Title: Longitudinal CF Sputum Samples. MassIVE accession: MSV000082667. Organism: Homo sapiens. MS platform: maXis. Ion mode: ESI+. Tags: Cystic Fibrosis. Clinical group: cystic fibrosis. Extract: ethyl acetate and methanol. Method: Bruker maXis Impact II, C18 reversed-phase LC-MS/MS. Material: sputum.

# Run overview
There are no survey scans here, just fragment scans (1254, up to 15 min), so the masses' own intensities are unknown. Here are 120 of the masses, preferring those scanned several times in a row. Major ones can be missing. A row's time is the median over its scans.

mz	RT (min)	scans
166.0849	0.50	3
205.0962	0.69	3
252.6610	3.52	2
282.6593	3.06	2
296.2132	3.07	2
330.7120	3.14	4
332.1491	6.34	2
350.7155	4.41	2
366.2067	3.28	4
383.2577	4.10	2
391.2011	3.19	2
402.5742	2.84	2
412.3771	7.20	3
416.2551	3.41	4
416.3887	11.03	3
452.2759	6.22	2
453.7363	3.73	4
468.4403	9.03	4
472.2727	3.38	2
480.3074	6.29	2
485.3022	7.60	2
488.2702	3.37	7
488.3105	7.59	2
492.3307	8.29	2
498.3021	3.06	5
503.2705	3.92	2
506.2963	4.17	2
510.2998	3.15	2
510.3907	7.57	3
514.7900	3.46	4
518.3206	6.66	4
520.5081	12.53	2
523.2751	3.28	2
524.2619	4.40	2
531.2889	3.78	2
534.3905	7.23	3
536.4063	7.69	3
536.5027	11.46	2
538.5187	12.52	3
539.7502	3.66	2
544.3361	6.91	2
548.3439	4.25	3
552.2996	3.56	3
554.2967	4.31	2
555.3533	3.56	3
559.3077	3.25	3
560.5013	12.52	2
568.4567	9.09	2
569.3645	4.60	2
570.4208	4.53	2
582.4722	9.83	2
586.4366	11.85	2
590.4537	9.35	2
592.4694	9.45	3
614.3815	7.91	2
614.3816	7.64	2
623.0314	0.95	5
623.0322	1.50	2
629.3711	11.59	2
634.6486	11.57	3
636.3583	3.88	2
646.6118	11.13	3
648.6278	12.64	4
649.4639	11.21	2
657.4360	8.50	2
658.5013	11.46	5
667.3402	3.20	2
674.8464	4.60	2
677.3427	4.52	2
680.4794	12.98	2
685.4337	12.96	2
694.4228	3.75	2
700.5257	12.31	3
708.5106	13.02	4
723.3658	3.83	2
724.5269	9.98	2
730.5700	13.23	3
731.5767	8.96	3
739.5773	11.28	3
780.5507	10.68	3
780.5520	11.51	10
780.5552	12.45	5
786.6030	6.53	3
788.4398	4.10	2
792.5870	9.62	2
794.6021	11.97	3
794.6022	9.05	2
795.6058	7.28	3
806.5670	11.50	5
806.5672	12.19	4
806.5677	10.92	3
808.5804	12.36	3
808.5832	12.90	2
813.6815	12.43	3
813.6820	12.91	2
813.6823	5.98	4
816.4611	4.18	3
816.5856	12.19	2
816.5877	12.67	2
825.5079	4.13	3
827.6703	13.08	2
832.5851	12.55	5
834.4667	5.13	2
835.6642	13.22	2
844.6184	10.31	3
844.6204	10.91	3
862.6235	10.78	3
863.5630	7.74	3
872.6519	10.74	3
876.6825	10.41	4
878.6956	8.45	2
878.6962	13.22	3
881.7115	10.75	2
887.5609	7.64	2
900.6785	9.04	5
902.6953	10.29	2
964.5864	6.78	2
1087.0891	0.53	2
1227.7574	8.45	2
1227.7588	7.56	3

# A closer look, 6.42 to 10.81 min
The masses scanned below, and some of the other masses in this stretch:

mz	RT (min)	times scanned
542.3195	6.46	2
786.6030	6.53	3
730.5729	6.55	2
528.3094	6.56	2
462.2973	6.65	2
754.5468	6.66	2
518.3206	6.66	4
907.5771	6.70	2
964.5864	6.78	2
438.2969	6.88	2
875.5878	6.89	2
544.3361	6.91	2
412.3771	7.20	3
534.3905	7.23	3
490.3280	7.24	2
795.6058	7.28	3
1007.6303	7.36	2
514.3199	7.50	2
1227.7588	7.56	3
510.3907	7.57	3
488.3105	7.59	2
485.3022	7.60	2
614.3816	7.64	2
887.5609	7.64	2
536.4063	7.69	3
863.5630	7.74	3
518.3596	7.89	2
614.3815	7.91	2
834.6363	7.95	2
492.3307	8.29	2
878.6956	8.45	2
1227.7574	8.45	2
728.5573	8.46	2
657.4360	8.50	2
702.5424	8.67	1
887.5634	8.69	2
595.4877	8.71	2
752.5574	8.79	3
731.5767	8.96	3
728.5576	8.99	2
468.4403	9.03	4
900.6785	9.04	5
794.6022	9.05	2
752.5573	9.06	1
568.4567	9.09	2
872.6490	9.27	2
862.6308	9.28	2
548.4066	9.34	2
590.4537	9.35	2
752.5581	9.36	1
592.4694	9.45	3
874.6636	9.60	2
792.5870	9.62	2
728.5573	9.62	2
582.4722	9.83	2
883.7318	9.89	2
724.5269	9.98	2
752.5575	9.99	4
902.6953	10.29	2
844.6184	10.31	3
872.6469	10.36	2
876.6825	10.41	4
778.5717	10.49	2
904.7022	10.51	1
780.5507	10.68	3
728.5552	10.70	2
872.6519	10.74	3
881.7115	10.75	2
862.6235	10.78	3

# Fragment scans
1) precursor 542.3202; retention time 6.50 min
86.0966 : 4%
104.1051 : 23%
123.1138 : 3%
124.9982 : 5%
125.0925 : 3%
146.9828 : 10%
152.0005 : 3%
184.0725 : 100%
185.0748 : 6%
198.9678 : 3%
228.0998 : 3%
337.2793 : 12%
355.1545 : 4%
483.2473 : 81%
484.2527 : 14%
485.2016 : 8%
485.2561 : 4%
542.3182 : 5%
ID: Tentative composition C26H50NNaO7P+. This scan alone may not settle the call.

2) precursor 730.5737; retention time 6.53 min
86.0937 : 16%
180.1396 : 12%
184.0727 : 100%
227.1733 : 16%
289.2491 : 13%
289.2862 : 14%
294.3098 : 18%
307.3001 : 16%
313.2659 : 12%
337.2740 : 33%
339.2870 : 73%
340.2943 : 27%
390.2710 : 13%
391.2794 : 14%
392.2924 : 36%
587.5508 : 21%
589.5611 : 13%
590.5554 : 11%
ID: Tentative composition C41H81NO7P+. Likely class: Glycerophospholipids.
Peaks:
289.2862: C21H37+
337.2740: C24H35N+•
339.2870: C21H39O3+
392.2924: C27H38NO+

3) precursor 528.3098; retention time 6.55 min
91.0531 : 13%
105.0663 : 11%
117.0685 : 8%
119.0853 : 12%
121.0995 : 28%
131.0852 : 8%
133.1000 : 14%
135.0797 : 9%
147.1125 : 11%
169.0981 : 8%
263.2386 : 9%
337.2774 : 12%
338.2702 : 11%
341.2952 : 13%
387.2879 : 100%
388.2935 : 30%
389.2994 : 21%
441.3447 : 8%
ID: Tentative composition C27H47NO7P+. Likely class: Glycerophospholipids. This scan alone may not settle the call.
Peaks:
91.0531: C7H7+
117.0685: C9H9+
119.0853: C9H11+
121.0995: C9H13+
131.0852: C10H11+
133.1000: C10H13+
135.0797: C9H11O+
169.0981: C6H18O3P+
387.2879: C25H39O3+

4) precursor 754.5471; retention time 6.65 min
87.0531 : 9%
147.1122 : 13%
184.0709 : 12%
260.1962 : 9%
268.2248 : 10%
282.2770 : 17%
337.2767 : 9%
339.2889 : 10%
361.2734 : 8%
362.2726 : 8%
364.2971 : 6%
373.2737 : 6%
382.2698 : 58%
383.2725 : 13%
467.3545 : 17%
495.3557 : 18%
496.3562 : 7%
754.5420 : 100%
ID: Small ions: 147.1122 C6H15N2O2+.

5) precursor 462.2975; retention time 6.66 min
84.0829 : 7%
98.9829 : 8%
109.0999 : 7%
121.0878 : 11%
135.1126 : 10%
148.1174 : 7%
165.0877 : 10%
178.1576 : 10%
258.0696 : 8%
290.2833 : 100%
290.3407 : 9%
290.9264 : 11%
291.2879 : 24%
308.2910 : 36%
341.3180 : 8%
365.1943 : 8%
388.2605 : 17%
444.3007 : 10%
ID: Ion C23H45NO6P+, likely [M+H]+ of C23H44NO6P; structure open. This scan alone may not settle the call.
Peaks:
98.9829: H4O4P+
109.0999: C8H13+
121.0878: C8H11N+•
178.1576: C12H20N+
290.2833: C20H36N+

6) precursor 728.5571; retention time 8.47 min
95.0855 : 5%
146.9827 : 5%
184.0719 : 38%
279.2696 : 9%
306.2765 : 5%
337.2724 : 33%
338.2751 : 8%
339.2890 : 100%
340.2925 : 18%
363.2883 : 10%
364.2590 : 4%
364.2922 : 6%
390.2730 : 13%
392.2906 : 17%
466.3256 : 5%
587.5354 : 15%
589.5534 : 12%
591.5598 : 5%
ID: The ion is C41H79NO7P+. Likely class: Glycerophospholipids.
Peaks:
95.0855: C7H11+
146.9827: C4H4O4P+
306.2765: C20H36NO+
337.2724: C21H37O3+
339.2890: C24H37N+•
363.2883: C23H39O3+
364.2590: C18H39NO4P+
390.2730: C20H41NO4P+
466.3256: C23H49NO6P+
587.5354: C39H71O3+
589.5534: C39H73O3+

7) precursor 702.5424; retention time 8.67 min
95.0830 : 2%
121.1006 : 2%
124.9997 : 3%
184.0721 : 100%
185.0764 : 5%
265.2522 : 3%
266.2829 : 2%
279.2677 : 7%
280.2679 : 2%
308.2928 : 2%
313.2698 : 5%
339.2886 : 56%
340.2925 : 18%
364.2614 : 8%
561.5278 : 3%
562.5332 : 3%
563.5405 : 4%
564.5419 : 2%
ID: The ion is C39H77NO7P+. Likely class: Glycerophospholipids.
Peaks:
339.2886: C24H37N+•
364.2614: C25H34NO+

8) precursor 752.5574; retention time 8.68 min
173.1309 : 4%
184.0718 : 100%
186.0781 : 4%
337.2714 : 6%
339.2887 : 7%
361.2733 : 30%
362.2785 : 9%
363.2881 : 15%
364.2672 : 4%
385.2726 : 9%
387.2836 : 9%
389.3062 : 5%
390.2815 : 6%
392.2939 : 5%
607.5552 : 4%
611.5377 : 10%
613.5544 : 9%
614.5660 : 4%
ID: The ion is C43H79NO7P+. Likely class: Glycerophospholipids.
Peaks:
337.2714: C21H37O3+
361.2733: C26H35N+•
363.2881: C23H39O3+
611.5377: C41H71O3+

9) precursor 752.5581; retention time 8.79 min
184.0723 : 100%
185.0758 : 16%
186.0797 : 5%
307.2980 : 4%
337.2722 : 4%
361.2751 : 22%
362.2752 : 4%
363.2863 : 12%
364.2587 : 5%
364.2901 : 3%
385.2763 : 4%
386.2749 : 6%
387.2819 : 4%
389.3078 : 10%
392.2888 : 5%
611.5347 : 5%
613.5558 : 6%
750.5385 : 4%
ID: The ion is C43H79NO7P+.
Peaks:
337.2722: C21H37O3+
361.2751: C26H35N+•
363.2863: C23H39O3+
364.2587: C18H39NO4P+
392.2888: C20H43NO4P+
611.5347: C41H71O3+

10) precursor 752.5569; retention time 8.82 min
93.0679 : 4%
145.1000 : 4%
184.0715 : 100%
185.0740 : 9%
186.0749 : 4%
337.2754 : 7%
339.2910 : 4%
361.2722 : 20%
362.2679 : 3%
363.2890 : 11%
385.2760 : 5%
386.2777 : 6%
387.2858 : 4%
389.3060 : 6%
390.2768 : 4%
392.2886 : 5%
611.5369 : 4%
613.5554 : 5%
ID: The ion is C43H79NO7P+. Likely class: Glycerophospholipids.
Peaks:
361.2722: C23H37O3+
363.2890: C26H37N+•
386.2777: C21H41NO3P+
387.2858: C25H39O3+
392.2886: C20H43NO4P+
611.5369: C41H71O3+

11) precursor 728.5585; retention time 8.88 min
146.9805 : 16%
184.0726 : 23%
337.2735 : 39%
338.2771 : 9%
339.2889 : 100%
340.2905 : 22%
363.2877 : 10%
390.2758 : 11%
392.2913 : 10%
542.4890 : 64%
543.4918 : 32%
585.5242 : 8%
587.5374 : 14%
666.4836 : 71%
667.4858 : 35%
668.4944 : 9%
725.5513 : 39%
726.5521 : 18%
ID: The ion is C41H79NO7P+. Likely class: Glycerophospholipids.
Peaks:
337.2735: C24H35N+•
339.2889: C24H37N+•
363.2877: C23H39O3+
390.2758: C27H36NO+
542.4890: C36H64NO2+
587.5374: C39H71O3+
666.4836: C38H69NO6P+
668.4944: C38H71NO6P+

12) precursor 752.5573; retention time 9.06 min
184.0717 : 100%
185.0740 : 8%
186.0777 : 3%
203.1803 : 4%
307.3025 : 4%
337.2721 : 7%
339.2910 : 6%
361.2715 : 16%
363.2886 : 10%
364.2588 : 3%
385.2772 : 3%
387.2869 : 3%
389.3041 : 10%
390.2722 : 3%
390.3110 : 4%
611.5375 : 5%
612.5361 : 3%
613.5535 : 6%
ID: The ion is C43H79NO7P+. Likely class: Glycerophospholipids.
Peaks:
337.2721: C21H37O3+
361.2715: C23H37O3+
611.5375: C41H71O3+
613.5535: C41H73O3+

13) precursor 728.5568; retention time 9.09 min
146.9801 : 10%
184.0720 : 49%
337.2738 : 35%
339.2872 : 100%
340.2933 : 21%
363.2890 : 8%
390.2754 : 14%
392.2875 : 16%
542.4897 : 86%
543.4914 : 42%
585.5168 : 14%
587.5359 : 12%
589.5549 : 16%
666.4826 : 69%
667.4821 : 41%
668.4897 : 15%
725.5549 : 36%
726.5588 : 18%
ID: The ion is C41H79NO7P+. Likely class: Glycerophospholipids.
Peaks:
337.2738: C24H35N+•
339.2872: C21H39O3+
542.4897: C36H64NO2+
587.5359: C39H71O3+
666.4826: C38H69NO6P+

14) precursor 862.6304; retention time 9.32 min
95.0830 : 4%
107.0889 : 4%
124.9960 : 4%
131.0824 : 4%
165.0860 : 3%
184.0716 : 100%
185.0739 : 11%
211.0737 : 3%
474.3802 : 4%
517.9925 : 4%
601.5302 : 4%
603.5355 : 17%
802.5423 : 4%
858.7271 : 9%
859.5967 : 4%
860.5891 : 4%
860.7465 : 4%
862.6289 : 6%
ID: [M+H]+ of PC 42:6, C50H88NO8P.
Peaks:
603.5355: C42H69NO+•
862.6289: C50H89NO8P+ precursor

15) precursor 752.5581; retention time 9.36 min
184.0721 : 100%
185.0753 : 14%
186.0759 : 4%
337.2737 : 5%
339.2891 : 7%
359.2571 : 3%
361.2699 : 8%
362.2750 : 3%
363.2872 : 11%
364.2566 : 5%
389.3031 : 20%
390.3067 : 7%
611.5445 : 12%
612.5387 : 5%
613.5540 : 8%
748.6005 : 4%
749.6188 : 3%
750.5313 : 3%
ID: The ion is C43H79NO7P+. Likely class: Glycerophospholipids.
Peaks:
361.2699: C23H37O3+
363.2872: C23H39O3+
389.3031: C25H41O3+

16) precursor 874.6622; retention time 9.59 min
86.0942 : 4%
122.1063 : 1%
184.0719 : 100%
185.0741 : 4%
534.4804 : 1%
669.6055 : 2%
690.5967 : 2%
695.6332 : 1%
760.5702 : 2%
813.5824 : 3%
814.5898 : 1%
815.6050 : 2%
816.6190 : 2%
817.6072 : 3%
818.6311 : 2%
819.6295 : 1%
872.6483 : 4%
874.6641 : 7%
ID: [M+H]+ of PC O-44:7, C52H92NO7P (rule-based lipid annotation).

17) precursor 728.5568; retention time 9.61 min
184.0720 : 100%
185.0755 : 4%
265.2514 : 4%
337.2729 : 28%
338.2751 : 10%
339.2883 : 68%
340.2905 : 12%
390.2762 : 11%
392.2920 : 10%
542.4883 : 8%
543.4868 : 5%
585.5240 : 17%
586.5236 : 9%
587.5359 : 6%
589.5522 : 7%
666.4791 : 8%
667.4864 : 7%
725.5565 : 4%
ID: The ion is C41H79NO7P+. Likely class: Glycerophospholipids.
Peaks:
339.2883: C21H39O3+
390.2762: C27H36NO+
392.2920: C27H38NO+
542.4883: C36H64NO2+
587.5359: C39H71O3+
589.5522: C39H73O3+
666.4791: C38H69NO6P+

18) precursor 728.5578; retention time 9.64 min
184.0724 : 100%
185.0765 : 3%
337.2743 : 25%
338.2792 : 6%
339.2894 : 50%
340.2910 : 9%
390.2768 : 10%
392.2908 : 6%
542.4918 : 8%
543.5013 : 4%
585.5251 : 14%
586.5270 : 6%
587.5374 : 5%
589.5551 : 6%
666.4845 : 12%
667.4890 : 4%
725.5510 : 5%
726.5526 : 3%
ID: The ion is C41H79NO7P+. Likely class: Glycerophospholipids.
Peaks:
337.2743: C24H35N+•
339.2894: C24H37N+•
390.2768: C27H36NO+
587.5374: C39H71O3+

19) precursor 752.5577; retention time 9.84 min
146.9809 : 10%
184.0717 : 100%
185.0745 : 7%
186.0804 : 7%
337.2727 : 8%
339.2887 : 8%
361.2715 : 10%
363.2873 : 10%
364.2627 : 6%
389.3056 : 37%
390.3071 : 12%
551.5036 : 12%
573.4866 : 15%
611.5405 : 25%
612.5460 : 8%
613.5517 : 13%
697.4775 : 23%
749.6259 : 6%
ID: The ion is C43H79NO7P+. Likely class: Glycerophospholipids.
Peaks:
337.2727: C21H37O3+
361.2715: C23H37O3+
363.2873: C23H39O3+
389.3056: C28H39N+•
551.5036: C38H65NO+•
573.4866: C40H63NO+•
613.5517: C41H73O3+

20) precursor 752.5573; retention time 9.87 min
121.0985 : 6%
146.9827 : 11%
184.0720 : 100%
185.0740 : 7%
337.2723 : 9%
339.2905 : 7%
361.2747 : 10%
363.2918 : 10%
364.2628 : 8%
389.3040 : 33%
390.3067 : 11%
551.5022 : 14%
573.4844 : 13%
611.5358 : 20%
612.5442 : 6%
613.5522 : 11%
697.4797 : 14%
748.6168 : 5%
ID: The ion is C43H79NO7P+. Likely class: Glycerophospholipids.
Peaks:
146.9827: C4H4O4P+
337.2723: C21H37O3+
551.5022: C38H65NO+•
573.4844: C37H65O4+
611.5358: C41H71O3+
612.5442: C37H75NO3P+
613.5522: C41H73O3+

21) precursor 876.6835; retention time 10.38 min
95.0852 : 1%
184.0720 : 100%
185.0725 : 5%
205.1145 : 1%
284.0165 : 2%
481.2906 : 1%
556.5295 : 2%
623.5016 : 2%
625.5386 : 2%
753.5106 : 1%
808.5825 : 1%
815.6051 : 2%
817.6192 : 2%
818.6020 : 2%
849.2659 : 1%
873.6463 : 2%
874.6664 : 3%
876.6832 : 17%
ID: [M+H]+ of PC O-44:6, C52H94NO7P (rule-based lipid annotation). Only the total of carbons and double bonds is known.

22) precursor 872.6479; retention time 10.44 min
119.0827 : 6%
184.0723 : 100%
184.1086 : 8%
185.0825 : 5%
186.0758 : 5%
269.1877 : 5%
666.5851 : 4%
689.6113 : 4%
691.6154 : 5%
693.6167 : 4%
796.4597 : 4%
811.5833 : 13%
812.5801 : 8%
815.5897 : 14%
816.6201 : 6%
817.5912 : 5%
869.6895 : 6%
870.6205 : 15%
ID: ether phosphatidylcholine; PC O-44:8; C52H90NO7P; [M+H]+. Sum composition; the individual chains are not resolved.
Peaks:
184.1086: C6H19NO3P+
269.1877: C19H25O+
691.6154: C51H79+
811.5833: C49H82NO6P+•
815.5897: C49H84O7P+
816.6201: C49H87NO6P+

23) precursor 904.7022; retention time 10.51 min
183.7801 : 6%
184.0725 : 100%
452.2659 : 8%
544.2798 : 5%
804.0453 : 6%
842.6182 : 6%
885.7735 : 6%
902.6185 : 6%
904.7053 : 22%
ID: Tentatively the lipid PC O-46:7 (C54H96NO7P, [M+H]+). The selected precursor is its M+2 isotope peak.

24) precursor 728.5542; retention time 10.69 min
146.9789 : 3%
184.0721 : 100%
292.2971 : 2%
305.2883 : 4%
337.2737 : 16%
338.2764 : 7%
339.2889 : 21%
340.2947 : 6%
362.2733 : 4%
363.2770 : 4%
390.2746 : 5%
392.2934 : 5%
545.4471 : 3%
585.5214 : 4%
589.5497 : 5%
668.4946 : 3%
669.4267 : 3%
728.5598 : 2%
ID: The ion is C41H79NO7P+. Likely class: Glycerophospholipids.
Peaks:
337.2737: C24H35N+•
339.2889: C24H37N+•
392.2934: C27H38NO+
589.5497: C39H73O3+
728.5598: C41H79NO7P+ precursor

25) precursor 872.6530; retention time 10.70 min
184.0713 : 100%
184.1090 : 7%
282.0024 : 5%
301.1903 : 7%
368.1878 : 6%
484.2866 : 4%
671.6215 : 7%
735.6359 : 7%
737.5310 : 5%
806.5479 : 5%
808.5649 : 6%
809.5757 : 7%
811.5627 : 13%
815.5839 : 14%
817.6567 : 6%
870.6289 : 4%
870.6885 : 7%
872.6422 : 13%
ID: Level 3: PC O-44:8 | C52H90NO7P | [M+H]+.
Peaks:
184.1090: C6H19NO3P+
301.1903: C16H30O3P+
735.6359: C46H88O4P+
809.5757: C50H82O6P+
872.6422: C52H91NO7P+ precursor

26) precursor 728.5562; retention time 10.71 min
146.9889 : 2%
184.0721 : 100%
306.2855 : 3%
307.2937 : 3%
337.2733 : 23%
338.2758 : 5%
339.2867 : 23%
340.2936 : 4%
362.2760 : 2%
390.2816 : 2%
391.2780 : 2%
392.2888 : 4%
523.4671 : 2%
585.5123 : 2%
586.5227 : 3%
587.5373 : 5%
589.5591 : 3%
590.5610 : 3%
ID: The ion is C41H79NO7P+.
Peaks:
337.2733: C24H35N+•
339.2867: C21H39O3+
392.2888: C20H43NO4P+
587.5373: C39H71O3+

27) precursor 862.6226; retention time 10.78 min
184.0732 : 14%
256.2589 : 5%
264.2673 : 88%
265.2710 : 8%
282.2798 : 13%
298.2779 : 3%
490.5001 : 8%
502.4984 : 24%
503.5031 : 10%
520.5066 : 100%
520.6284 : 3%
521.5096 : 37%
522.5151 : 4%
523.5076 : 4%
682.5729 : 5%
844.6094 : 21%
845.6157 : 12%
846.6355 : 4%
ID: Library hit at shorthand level: Hex2Cer 18:1;O2/16:0 | C46H87NO13 | [M+H]+.
Peaks:
264.2673: C18H34N+
520.5066: C34H66NO2+
845.6157: C46H87NO12+•

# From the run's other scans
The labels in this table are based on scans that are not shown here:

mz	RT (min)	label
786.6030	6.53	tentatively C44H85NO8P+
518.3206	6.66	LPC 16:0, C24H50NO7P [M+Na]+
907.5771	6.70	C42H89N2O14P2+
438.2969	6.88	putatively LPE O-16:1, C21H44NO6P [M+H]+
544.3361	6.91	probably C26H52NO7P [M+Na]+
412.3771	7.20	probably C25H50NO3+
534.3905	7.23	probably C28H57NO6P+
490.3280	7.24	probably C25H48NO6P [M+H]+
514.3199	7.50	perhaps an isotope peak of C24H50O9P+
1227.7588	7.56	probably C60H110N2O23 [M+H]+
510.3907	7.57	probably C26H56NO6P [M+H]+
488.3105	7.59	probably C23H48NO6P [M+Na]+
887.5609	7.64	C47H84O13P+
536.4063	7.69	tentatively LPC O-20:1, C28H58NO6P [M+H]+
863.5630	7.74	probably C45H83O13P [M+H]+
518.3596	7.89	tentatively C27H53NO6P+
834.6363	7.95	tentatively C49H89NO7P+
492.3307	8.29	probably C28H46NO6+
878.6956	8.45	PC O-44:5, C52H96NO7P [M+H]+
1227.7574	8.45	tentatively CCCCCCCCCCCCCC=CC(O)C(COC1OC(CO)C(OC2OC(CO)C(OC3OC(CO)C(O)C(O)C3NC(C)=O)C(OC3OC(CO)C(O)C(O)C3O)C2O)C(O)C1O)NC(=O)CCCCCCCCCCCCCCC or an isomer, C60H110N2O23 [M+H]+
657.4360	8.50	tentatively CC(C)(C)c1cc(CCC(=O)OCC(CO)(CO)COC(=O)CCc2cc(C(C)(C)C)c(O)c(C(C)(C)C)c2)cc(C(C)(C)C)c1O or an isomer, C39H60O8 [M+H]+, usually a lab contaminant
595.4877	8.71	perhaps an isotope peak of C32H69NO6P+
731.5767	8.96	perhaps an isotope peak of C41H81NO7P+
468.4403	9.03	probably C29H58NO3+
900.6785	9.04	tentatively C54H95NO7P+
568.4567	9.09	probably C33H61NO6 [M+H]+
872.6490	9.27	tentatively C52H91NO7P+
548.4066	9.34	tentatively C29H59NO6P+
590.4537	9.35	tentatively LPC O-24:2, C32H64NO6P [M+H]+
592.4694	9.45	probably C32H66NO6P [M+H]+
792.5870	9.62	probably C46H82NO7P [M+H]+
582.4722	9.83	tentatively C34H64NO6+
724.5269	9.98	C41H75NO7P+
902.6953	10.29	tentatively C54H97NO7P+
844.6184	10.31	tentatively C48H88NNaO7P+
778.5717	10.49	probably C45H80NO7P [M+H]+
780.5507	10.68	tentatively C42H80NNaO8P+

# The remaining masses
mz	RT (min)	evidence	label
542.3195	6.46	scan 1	tentatively C26H50NNaO7P+
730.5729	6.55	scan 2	tentatively C41H81NO7P+
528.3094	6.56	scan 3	tentatively C27H47NO7P+
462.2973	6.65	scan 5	probably C23H44NO6P [M+H]+
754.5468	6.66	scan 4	unknown
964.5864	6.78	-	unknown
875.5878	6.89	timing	probably [2M+H]+ of the molecule that gives 438.2969 (putatively LPE O-16:1)
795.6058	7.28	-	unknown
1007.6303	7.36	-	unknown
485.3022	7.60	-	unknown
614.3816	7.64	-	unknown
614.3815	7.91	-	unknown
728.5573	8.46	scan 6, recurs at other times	C41H79NO7P+ (perhaps background, or a peak's tail)
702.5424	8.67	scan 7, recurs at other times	C39H77NO7P+ (perhaps background, or a peak's tail)
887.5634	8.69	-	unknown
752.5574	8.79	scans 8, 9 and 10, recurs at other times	C43H79NO7P+ (perhaps background, or a peak's tail)
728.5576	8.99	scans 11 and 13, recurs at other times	C41H79NO7P+ (perhaps background, or a peak's tail)
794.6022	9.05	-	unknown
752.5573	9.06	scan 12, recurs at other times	C43H79NO7P+ (perhaps background, or a peak's tail)
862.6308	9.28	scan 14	PC 42:6, C50H88NO8P [M+H]+
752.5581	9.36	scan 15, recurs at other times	C43H79NO7P+ (perhaps background, or a peak's tail)
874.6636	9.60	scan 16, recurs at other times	PC O-44:7, C52H92NO7P [M+H]+ (perhaps background, or a peak's tail)
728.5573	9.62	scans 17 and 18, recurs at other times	C41H79NO7P+ (perhaps background, or a peak's tail)
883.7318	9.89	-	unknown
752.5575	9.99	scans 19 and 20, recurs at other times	C43H79NO7P+ (perhaps background, or a peak's tail)
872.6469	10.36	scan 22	PC O-44:8, C52H90NO7P [M+H]+
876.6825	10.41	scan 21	PC O-44:6, C52H94NO7P [M+H]+
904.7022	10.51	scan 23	perhaps an isotope peak of C54H97NO7P+
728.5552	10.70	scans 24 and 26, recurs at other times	C41H79NO7P+ (perhaps background, or a peak's tail)
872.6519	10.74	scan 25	PC O-44:8, C52H90NO7P [M+H]+
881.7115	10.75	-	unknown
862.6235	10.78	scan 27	putatively Hex2Cer 18:1;O2/16:0, C46H87NO13 [M+H]+

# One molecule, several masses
- At 6.88 min, 2 masses probably come from one molecule, putatively LPE O-16:1 (C21H44NO6P): 438.2969 [M+H]+ and 875.5878 [2M+H]+.